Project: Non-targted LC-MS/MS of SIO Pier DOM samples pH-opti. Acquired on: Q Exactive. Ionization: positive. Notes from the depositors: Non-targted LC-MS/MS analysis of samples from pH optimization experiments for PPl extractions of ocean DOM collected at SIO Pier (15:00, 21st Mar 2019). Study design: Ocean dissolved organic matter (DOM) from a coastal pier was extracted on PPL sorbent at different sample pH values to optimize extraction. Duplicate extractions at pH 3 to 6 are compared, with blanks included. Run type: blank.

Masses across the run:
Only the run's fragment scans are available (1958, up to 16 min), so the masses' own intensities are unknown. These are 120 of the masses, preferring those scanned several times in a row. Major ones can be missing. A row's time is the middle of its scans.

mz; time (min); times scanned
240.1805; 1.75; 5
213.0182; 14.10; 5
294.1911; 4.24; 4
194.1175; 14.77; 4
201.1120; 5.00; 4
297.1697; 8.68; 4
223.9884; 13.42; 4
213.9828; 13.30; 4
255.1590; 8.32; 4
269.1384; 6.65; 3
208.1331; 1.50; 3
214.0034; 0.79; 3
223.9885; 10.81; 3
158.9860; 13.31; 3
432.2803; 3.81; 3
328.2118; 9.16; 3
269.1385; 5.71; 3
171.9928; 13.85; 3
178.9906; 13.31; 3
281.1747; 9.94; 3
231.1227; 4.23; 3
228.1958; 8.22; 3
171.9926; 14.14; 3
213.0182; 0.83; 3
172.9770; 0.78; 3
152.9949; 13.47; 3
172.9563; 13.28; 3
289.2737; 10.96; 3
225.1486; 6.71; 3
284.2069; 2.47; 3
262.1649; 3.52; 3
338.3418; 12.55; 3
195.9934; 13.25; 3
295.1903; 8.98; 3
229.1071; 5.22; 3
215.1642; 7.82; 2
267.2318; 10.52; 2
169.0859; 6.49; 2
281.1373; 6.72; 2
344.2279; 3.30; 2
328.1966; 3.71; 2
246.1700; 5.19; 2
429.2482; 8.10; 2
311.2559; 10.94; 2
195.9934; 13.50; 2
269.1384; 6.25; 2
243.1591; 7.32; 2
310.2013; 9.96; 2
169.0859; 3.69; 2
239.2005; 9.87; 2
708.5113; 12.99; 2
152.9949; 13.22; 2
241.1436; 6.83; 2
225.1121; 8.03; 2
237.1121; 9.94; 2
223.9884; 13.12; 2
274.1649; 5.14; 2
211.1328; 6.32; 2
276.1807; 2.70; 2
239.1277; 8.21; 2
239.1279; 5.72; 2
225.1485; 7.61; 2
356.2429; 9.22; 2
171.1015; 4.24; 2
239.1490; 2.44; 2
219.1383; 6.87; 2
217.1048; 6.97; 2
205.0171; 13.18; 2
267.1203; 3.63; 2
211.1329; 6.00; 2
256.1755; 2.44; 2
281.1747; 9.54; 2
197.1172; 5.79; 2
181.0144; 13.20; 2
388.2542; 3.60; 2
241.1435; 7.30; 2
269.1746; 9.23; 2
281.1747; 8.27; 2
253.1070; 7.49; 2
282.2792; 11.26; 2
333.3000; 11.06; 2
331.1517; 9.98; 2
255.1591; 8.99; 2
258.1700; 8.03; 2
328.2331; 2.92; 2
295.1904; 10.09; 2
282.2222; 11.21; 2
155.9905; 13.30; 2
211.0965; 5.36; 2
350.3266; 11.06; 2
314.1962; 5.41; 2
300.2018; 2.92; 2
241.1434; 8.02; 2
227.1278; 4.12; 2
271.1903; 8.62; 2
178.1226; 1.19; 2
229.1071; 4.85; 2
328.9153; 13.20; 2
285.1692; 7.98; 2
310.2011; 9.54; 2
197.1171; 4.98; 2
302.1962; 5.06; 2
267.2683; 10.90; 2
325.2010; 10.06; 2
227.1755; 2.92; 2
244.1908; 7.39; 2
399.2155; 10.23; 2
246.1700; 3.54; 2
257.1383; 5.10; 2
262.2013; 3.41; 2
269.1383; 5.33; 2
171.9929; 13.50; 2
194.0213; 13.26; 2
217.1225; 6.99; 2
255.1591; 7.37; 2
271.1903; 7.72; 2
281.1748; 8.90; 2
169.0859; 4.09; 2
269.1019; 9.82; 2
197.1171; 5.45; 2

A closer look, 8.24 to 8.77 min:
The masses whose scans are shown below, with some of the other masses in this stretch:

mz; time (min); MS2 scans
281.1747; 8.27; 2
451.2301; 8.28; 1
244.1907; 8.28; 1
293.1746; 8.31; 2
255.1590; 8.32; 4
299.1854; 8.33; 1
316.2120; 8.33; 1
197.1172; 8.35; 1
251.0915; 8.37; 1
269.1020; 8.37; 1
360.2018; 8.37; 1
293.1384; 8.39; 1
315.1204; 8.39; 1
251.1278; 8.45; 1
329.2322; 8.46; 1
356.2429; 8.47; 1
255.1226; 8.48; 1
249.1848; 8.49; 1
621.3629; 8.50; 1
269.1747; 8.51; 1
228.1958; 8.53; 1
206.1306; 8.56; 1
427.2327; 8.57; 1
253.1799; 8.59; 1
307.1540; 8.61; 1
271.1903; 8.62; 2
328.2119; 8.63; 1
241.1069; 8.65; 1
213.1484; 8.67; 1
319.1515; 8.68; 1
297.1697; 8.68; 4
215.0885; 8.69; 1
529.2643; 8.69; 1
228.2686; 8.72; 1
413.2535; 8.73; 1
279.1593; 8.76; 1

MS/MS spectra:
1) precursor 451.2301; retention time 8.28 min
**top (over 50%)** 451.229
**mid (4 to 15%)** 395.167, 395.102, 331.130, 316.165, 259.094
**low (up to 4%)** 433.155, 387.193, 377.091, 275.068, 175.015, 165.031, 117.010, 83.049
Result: Ion C22H36NaO8+, likely [M+Na]+ of C22H36O8; structure open. This ion alone may not settle the call.
Fragment ions: 451.229 C22H36NaO8+ precursor | 395.167 C18H28NaO8+ loss of C4H8 | 316.165 C17H25NaO4+• | 259.094 C13H16NaO4+ loss of C9H20O4 | 83.049 C5H7O+

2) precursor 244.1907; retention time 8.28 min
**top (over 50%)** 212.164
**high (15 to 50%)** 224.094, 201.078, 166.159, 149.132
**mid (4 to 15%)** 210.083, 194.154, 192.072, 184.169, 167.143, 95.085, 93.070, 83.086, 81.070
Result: Ion C13H26NO3+, likely [M+H]+ of C13H25NO3; structure open. Class: Fatty Acyls.
Fragment ions: 212.164 C12H22NO2+ loss of CH4O | 194.154 C12H20NO+ | 184.169 C11H22NO+ loss of C2H4O2 | 167.143 C11H19O+ loss of C2H7NO2 | 166.159 C11H20N+ loss of C2H6O3 | 149.132 C11H17+ | 95.085 C7H11+ loss of C6H15NO3 | 93.070 C7H9+ | 83.086 C6H11+ loss of C7H15NO3 | 81.070 C6H9+ loss of C7H17NO3

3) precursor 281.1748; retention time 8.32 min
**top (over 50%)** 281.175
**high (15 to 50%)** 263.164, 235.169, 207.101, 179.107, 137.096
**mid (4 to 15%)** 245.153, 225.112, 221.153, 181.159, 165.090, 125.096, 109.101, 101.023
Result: The ion is C16H25O4+.
Fragment ions: 281.175 C16H25O4+ precursor | 263.164 C16H23O3+ loss of H2O | 245.153 C16H21O2+ loss of 2 H2O | 235.169 C15H23O2+ loss of CH2O2 | 225.112 C12H17O4+ loss of C4H8 | 221.153 C14H21O2+ loss of C2H4O2 | 207.101 C12H15O3+ loss of C4H10O | 181.159 C12H21O+ loss of C4H4O3 | 179.107 C11H15O2+ loss of C5H10O2 | 165.090 C10H13O2+ loss of C6H12O2 | 137.096 C9H13O+ loss of C7H12O3 | 125.096 C8H13O+ loss of C8H12O3 | 109.101 C8H13+ loss of C8H12O4 | 101.023 C4H5O3+ loss of C12H20O

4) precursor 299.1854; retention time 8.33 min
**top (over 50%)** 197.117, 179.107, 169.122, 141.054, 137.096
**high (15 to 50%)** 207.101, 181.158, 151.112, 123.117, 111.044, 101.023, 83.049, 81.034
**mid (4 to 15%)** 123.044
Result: The ion is C16H27O5+.
Fragment ions: 197.117 C11H17O3+ loss of C5H10O2 | 181.158 C12H21O+ loss of C4H6O4 | 179.107 C11H15O2+ loss of C5H12O3 | 169.122 C10H17O2+ loss of C6H10O3 | 151.112 C10H15O+ loss of C6H12O4 | 141.054 C7H9O3+ loss of C9H18O2 | 137.096 C9H13O+ loss of C7H14O4 | 123.117 C9H15+ loss of C7H12O5 | 123.044 C7H7O2+ loss of C9H20O3 | 111.044 C6H7O2+ loss of C10H20O3 | 101.023 C4H5O3+ loss of C12H22O2 | 83.049 C5H7O+ | 81.034 C5H5O+

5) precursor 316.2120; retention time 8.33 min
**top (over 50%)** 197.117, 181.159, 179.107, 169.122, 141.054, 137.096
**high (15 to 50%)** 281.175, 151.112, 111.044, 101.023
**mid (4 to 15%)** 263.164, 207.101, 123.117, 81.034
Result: Ion C16H30NO5+, likely [M+NH4]+ of C16H26O5; structure open.
Fragment ions: 281.175 C16H25O4+ loss of H2O + NH3 | 263.164 C16H23O3+ loss of 2 H2O + NH3 | 197.117 C11H17O3+ loss of C5H13NO2 | 181.159 C12H21O+ loss of C4H9NO4 | 169.122 C10H17O2+ loss of C6H13NO3 | 151.112 C10H15O+ loss of C6H15NO4 | 141.054 C7H9O3+ loss of C9H21NO2 | 137.096 C9H13O+ loss of C7H17NO4 | 123.117 C9H15+ loss of C7H15NO5 | 111.044 C6H7O2+ | 101.023 C4H5O3+ | 81.034 C5H5O+

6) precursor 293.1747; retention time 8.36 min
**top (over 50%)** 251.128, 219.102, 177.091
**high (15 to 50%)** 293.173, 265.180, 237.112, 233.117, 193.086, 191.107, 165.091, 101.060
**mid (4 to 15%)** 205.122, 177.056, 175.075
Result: The ion is C17H25O4+.
Fragment ions: 293.173 C17H25O4+ precursor | 265.180 C16H25O3+ loss of CO | 251.128 C14H19O4+ loss of C3H6 | 237.112 C13H17O4+ loss of C4H8 | 233.117 C14H17O3+ loss of C3H8O | 219.102 C13H15O3+ loss of C4H10O | 205.122 C13H17O2+ loss of C4H8O2 | 193.086 C11H13O3+ loss of C6H12O | 191.107 C12H15O2+ loss of C5H10O2 | 177.091 C11H13O2+ loss of C6H12O2 | 175.075 C11H11O2+ loss of C6H14O2 | 165.091 C10H13O2+ loss of C7H12O2 | 101.060 C5H9O2+ loss of C12H16O2

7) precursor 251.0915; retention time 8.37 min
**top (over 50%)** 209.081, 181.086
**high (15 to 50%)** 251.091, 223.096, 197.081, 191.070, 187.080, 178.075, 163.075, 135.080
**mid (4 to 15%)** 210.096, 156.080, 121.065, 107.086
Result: The ion is C13H15O5+.
Fragment ions: 251.091 C13H15O5+ precursor | 223.096 C12H15O4+ loss of CO | 209.081 C11H13O4+ loss of C2H2O | 197.081 C10H13O4+ loss of C3H2O | 191.070 C11H11O3+ loss of C2H4O2 | 181.086 C10H13O3+ loss of C3H2O2 | 163.075 C10H11O2+ loss of C3H4O3 | 135.080 C9H11O+ loss of C4H4O4 | 121.065 C8H9O+ loss of C5H6O4 | 107.086 C8H11+ loss of C5H4O5

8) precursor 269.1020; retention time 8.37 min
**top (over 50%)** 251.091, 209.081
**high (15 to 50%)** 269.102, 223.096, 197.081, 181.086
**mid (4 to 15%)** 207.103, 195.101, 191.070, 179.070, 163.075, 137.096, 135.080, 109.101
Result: The ion is C13H17O6+.
Fragment ions: 269.102 C13H17O6+ precursor | 251.091 C13H15O5+ loss of H2O | 223.096 C12H15O4+ loss of CH2O2 | 209.081 C11H13O4+ loss of C2H4O2 | 197.081 C10H13O4+ loss of C3H4O2 | 195.101 C11H15O3+ loss of C2H2O3 | 191.070 C11H11O3+ loss of C2H6O3 | 181.086 C10H13O3+ loss of C3H4O3 | 179.070 C10H11O3+ loss of C3H6O3 | 163.075 C10H11O2+ loss of C3H6O4 | 137.096 C9H13O+ loss of C4H4O5 | 135.080 C9H11O+ loss of C4H6O5 | 109.101 C8H13+ loss of C5H4O6

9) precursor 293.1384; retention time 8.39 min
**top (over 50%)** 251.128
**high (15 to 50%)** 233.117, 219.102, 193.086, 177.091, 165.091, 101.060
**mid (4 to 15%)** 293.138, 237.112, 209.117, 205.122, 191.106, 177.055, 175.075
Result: The ion is C16H21O5+.
Fragment ions: 293.138 C16H21O5+ precursor | 251.128 C14H19O4+ loss of C2H2O | 237.112 C13H17O4+ loss of C3H4O | 233.117 C14H17O3+ loss of C2H4O2 | 219.102 C13H15O3+ loss of C3H6O2 | 209.117 C12H17O3+ loss of C4H4O2 | 205.122 C13H17O2+ loss of C3H4O3 | 193.086 C11H13O3+ loss of C5H8O2 | 191.106 C12H15O2+ loss of C4H6O3 | 177.091 C11H13O2+ loss of C5H8O3 | 177.055 C10H9O3+ loss of C6H12O2 | 175.075 C11H11O2+ loss of C5H10O3 | 165.091 C10H13O2+ loss of C6H8O3 | 101.060 C5H9O2+ loss of C11H12O3
Chance of each structure for C16H22O6 [M+H-H2O]+: CC(=O)OC12OOC(C)(C)C=C1C(=O)C(C)(C)C(=O)C2(C)C (15%) | not listed (85%)

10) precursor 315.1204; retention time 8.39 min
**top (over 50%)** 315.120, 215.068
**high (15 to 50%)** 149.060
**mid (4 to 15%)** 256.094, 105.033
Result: The ion is C16H20NaO5+. This ion alone may not settle the call.
Fragment ions: 315.120 C16H20NaO5+ precursor | 215.068 C11H12NaO3+ loss of C5H8O2 | 149.060 C9H9O2+ loss of C7H11NaO3 | 105.033 C7H5O+

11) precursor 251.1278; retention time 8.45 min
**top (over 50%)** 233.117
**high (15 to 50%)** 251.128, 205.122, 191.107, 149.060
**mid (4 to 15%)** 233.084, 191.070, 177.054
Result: The ion is C14H19O4+.
Fragment ions: 251.128 C14H19O4+ precursor | 233.117 C14H17O3+ loss of H2O | 205.122 C13H17O2+ loss of CH2O2 | 191.107 C12H15O2+ loss of C2H4O2 | 191.070 C11H11O3+ loss of C3H8O | 177.054 C10H9O3+ loss of C4H10O | 149.060 C9H9O2+ loss of C5H10O2

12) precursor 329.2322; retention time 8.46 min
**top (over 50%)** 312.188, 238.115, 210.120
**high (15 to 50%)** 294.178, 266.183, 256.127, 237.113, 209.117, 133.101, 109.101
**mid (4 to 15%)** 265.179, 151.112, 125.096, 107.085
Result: Best ion formula, uncertain: C18H33O5+. The call may need more than this one scan. Much of the strong signal is not assigned to this ion.

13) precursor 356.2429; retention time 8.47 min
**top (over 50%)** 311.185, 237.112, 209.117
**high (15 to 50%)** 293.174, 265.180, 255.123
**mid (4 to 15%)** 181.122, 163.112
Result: Ion C19H34NO5+, likely [M+NH4]+ of C19H30O5; structure open.
Fragment ions: 311.185 C17H27O5+ loss of C2H7N | 293.174 C17H25O4+ | 265.180 C16H25O3+ loss of C3H9NO2 | 255.123 C13H19O5+ loss of C6H15N | 209.117 C12H17O3+ loss of C7H17NO2 | 181.122 C11H17O2+ loss of C8H17NO3 | 163.112 C11H15O+ loss of C8H19NO4

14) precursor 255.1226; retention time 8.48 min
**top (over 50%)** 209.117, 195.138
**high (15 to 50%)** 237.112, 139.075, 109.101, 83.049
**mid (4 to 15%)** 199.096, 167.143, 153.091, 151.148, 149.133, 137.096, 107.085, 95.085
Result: The ion is C13H19O5+.
Fragment ions: 237.112 C13H17O4+ loss of H2O | 209.117 C12H17O3+ loss of CH2O2 | 199.096 C10H15O4+ loss of C3H4O | 167.143 C11H19O+ loss of C2O4 | 153.091 C9H13O2+ loss of C4H6O3 | 149.133 C11H17+ loss of C2H2O5 | 139.075 C8H11O2+ loss of C5H8O3 | 137.096 C9H13O+ loss of C4H6O4 | 109.101 C8H13+ loss of C5H6O5 | 107.085 C8H11+ loss of C5H8O5 | 95.085 C7H11+ loss of C6H8O5 | 83.049 C5H7O+ loss of C8H12O4

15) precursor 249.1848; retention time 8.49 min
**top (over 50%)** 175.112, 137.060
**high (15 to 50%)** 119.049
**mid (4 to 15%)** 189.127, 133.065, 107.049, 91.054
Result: The ion is C16H25O2+.
Fragment ions: 189.127 C13H17O+ loss of C3H8O | 175.112 C12H15O+ loss of C4H10O | 137.060 C8H9O2+ loss of C8H16 | 133.065 C9H9O+ loss of C7H16O | 119.049 C8H7O+ loss of C8H18O | 107.049 C7H7O+ loss of C9H18O | 91.054 C7H7+ loss of C9H18O2

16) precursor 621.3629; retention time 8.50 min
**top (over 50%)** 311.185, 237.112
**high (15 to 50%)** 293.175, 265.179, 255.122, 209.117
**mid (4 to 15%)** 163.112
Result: The ion is C34H53O10+.
Fragment ions: 311.185 C17H27O5+ | 293.175 C17H25O4+ | 265.179 C16H25O3+ | 255.122 C13H19O5+ | 237.112 C13H17O4+ | 209.117 C12H17O3+ | 163.112 C11H15O+

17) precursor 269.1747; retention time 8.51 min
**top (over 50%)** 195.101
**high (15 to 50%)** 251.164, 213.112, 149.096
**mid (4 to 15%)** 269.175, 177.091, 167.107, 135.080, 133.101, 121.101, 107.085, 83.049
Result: Ion C15H25O4+, likely [M+H]+ of C15H24O4; structure open.
Fragment ions: 269.175 C15H25O4+ precursor | 251.164 C15H23O3+ loss of H2O | 213.112 C11H17O4+ loss of C4H8 | 195.101 C11H15O3+ loss of C4H10O | 167.107 C10H15O2+ loss of C5H10O2 | 149.096 C10H13O+ loss of C5H12O3 | 135.080 C9H11O+ loss of C6H14O3 | 133.101 C10H13+ loss of C5H12O4 | 121.101 C9H13+ loss of C6H12O4 | 107.085 C8H11+ loss of C7H14O4 | 83.049 C5H7O+ loss of C10H18O3

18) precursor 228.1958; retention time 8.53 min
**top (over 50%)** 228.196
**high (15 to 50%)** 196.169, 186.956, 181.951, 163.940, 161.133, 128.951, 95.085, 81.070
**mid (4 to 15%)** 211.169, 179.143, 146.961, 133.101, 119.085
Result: Ion C13H26NO2+, likely [M+H]+ of C13H25NO2; structure open.
Fragment ions: 228.196 C13H26NO2+ precursor | 211.169 C13H23O2+ loss of NH3 | 196.169 C12H22NO+ loss of CH4O | 179.143 C12H19O+ | 161.133 C12H17+ | 133.101 C10H13+ | 119.085 C9H11+ | 95.085 C7H11+ loss of C6H15NO2 | 81.070 C6H9+ loss of C7H17NO2

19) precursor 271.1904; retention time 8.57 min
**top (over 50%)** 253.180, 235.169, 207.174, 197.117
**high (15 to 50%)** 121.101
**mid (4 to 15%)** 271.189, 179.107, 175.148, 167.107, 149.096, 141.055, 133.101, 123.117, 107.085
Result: Ion C15H27O4+, likely [M+H]+ of C15H26O4; structure open.
Fragment ions: 271.189 C15H27O4+ precursor | 253.180 C15H25O3+ loss of H2O | 235.169 C15H23O2+ loss of 2 H2O | 207.174 C14H23O+ loss of CH2O2 + H2O | 197.117 C11H17O3+ loss of C4H10O | 175.148 C13H19+ | 167.107 C10H15O2+ loss of C5H12O2 | 149.096 C10H13O+ | 141.055 C7H9O3+ loss of C8H18O | 133.101 C10H13+ | 123.117 C9H15+ loss of C6H12O4 | 121.101 C9H13+ loss of C6H14O4 | 107.085 C8H11+ loss of C7H16O4

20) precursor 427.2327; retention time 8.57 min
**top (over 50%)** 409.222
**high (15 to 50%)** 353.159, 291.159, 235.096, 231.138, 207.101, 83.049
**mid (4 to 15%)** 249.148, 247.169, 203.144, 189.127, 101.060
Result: The ion is C22H35O8+.
Fragment ions: 409.222 C22H33O7+ loss of H2O | 353.159 C18H25O7+ loss of C4H10O | 291.159 C17H23O4+ loss of C5H12O4 | 249.148 C15H21O3+ loss of C7H14O5 | 247.169 C16H23O2+ loss of C6H12O6 | 235.096 C13H15O4+ loss of C9H20O4 | 231.138 C15H19O2+ loss of C7H16O6 | 207.101 C12H15O3+ | 203.144 C14H19O+ | 189.127 C13H17O+ | 101.060 C5H9O2+ | 83.049 C5H7O+

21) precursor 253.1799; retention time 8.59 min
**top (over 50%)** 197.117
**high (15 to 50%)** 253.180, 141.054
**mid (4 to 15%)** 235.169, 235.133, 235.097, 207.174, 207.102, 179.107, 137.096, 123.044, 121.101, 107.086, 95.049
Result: Comes out with scan 19, and the two masses fit one molecule, C15H26O4, as [M+H]+ there and [M+H-H2O]+ here. That would make the ion C15H25O3+.
Fragment ions: 253.180 C15H25O3+ precursor | 235.169 C15H23O2+ loss of H2O | 207.174 C14H23O+ loss of CH2O2 | 197.117 C11H17O3+ loss of C4H8 | 179.107 C11H15O2+ loss of C4H10O | 141.054 C7H9O3+ loss of C8H16 | 137.096 C9H13O+ loss of C6H12O2 | 123.044 C7H7O2+ loss of C8H18O | 121.101 C9H13+ loss of C6H12O3 | 107.086 C8H11+ loss of C7H14O3 | 95.049 C6H7O+ loss of C9H18O2

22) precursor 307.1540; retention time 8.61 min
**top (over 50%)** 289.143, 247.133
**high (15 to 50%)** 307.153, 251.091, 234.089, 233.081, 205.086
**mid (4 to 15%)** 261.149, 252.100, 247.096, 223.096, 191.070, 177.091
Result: Ion C17H23O5+, likely [M+H]+ of C17H22O5; structure open.
Fragment ions: 307.153 C17H23O5+ precursor | 289.143 C17H21O4+ loss of H2O | 261.149 C16H21O3+ loss of CH2O2 | 251.091 C13H15O5+ loss of C4H8 | 247.133 C15H19O3+ loss of C2H4O2 | 247.096 C14H15O4+ loss of C3H8O | 234.089 C13H14O4+• | 233.081 C13H13O4+ loss of C4H10O | 223.096 C12H15O4+ loss of C5H8O | 205.086 C12H13O3+ loss of C5H10O2 | 191.070 C11H11O3+ loss of C6H12O2 | 177.091 C11H13O2+ loss of C6H10O3

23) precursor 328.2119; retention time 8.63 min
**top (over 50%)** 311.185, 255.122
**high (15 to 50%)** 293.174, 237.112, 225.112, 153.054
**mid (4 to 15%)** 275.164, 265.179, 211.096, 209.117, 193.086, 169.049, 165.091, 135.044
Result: Ion C17H30NO5+, likely [M+NH4]+ of C17H26O5; structure open.
Fragment ions: 311.185 C17H27O5+ loss of NH3 | 293.174 C17H25O4+ loss of H2O + NH3 | 275.164 C17H23O3+ loss of 2 H2O + NH3 | 265.179 C16H25O3+ loss of CH5NO2 | 255.122 C13H19O5+ loss of C4H11N | 225.112 C12H17O4+ loss of C5H13NO | 211.096 C11H15O4+ loss of C6H15NO | 209.117 C12H17O3+ loss of C5H13NO2 | 169.049 C8H9O4+ loss of C9H21NO | 165.091 C10H13O2+ loss of C7H17NO3 | 153.054 C8H9O3+ loss of C9H21NO2 | 135.044 C8H7O2+

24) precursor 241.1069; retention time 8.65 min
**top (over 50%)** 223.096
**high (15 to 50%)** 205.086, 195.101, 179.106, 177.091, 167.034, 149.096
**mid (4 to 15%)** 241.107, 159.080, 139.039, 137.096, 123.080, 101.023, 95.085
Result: The ion is C12H17O5+.
Fragment ions: 241.107 C12H17O5+ precursor | 223.096 C12H15O4+ loss of H2O | 205.086 C12H13O3+ loss of 2 H2O | 195.101 C11H15O3+ loss of CH2O2 | 179.106 C11H15O2+ loss of CH2O3 | 177.091 C11H13O2+ loss of CH2O2 + H2O | 167.034 C8H7O4+ loss of C4H10O | 159.080 C11H11O+ | 149.096 C10H13O+ loss of C2H4O4 | 139.039 C7H7O3+ loss of C5H10O2 | 137.096 C9H13O+ loss of C3H4O4 | 123.080 C8H11O+ loss of C4H6O4 | 101.023 C4H5O3+ loss of C8H12O2 | 95.085 C7H11+ loss of C5H6O5

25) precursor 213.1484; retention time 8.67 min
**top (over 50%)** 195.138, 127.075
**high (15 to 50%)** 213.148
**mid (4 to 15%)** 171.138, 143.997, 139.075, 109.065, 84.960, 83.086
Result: The ion is C12H21O3+.
Fragment ions: 213.148 C12H21O3+ precursor | 195.138 C12H19O2+ loss of H2O | 171.138 C10H19O2+ loss of C2H2O | 139.075 C8H11O2+ loss of C4H10O | 127.075 C7H11O2+ loss of C5H10O | 109.065 C7H9O+ loss of C5H12O2 | 83.086 C6H11+ loss of C6H10O3

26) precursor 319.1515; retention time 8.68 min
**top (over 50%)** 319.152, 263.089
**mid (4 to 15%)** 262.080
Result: Best ion formula, uncertain: C16H24NaO5+. This ion alone may not settle the call.
Fragment ions: 319.152 C16H24NaO5+ precursor | 263.089 C12H16NaO5+ loss of C4H8

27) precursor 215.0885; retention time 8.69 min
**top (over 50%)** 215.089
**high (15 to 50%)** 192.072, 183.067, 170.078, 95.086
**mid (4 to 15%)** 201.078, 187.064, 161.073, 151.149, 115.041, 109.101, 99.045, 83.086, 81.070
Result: Small ions: 83.086 C6H11+. No confident formula. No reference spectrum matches.

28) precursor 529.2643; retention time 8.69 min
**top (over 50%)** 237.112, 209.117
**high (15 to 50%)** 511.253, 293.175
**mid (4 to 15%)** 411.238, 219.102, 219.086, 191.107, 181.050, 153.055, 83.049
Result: Best ion formula, uncertain: C26H41O11+.
Fragment ions: 511.253 C26H39O10+ loss of H2O | 411.238 C22H35O7+ loss of C4H6O4 | 293.175 C17H25O4+ | 237.112 C13H17O4+ | 219.086 C9H15O6+ | 209.117 C12H17O3+ | 191.107 C12H15O2+ | 181.050 C9H9O4+ | 153.055 C8H9O3+ | 83.049 C5H7O+

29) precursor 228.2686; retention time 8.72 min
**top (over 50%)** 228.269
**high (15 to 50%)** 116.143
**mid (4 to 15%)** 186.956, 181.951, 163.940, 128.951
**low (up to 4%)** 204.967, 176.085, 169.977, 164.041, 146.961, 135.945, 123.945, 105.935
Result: Best ion formula, uncertain: C15H34N+.

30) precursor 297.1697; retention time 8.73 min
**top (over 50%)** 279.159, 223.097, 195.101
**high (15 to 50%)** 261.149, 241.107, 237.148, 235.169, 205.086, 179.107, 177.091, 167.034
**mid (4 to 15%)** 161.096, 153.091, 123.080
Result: The ion is C16H25O5+.
Fragment ions: 279.159 C16H23O4+ loss of H2O | 261.149 C16H21O3+ loss of 2 H2O | 241.107 C12H17O5+ loss of C4H8 | 237.148 C14H21O3+ loss of C2H4O2 | 235.169 C15H23O2+ loss of CH2O3 | 223.097 C12H15O4+ loss of C4H10O | 195.101 C11H15O3+ loss of C5H10O2 | 179.107 C11H15O2+ loss of C5H10O3 | 177.091 C11H13O2+ loss of C5H12O3 | 167.034 C8H7O4+ loss of C8H18O | 161.096 C11H13O+ loss of C5H12O4 | 153.091 C9H13O2+ loss of C7H12O3 | 123.080 C8H11O+ loss of C8H14O4

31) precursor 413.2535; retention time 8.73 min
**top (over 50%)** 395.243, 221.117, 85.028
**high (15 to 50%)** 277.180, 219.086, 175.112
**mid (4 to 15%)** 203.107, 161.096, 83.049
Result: Best ion formula, uncertain: C22H37O7+.
Fragment ions: 395.243 C22H35O6+ loss of H2O | 277.180 C17H25O3+ loss of C5H12O4 | 221.117 C13H17O3+ loss of C9H20O4 | 219.086 C9H15O6+ loss of C13H22O | 203.107 C13H15O2+ | 175.112 C12H15O+ | 161.096 C11H13O+ | 85.028 C4H5O2+ | 83.049 C5H7O+

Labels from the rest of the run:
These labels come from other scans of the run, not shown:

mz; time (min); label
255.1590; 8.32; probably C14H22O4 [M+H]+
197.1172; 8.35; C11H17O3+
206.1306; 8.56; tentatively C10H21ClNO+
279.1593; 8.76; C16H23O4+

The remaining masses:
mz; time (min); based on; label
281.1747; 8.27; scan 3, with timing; probably [M+H-H2O]+ of the molecule that gives 316.2120 (C16H26O5)
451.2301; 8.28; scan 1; probably C22H36O8 [M+Na]+
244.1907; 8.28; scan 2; probably C13H25NO3 [M+H]+
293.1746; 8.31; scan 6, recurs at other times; C17H25O4+ (perhaps background, or a peak's tail)
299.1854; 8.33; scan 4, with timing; probably [M+H]+ of the molecule that gives 316.2120 (C16H26O5)
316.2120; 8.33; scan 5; probably C16H26O5 [M+NH4]+
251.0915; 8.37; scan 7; C13H15O5+
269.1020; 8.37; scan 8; C13H17O6+
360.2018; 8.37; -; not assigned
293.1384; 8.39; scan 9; C16H21O5+
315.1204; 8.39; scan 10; probably C16H20NaO5+
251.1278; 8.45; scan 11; C14H19O4+
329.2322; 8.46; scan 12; tentatively C18H33O5+ (the spectrum may be mixed)
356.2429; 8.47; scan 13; probably C19H30O5 [M+NH4]+
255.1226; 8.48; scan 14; C13H19O5+
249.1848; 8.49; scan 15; C16H25O2+
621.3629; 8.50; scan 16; C34H53O10+
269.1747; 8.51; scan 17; probably C15H24O4 [M+H]+
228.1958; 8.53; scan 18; probably C13H25NO2 [M+H]+
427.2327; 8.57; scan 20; C22H35O8+
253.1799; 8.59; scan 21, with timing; probably [M+H-H2O]+ of the molecule that gives 271.1903 (C15H26O4)
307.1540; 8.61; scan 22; probably C17H22O5 [M+H]+
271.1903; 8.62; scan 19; probably C15H26O4 [M+H]+
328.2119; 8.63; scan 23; probably C17H26O5 [M+NH4]+
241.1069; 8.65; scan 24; C12H17O5+
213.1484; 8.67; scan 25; C12H21O3+
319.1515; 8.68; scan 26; tentatively C16H24NaO5+
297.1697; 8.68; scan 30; C16H25O5+
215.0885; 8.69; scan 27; not assigned
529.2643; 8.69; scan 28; tentatively C26H41O11+
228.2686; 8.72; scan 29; tentatively C15H34N+
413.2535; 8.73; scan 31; tentatively C22H37O7+

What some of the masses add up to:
- At 8.33 min, 3 masses probably come from one molecule, C16H26O5: 316.2120 [M+NH4]+, 299.1854 [M+H]+ and 281.1747 [M+H-H2O]+.
- At 8.62 min, 2 masses probably come from one molecule, C15H26O4: 271.1903 [M+H]+ and 253.1799 [M+H-H2O]+.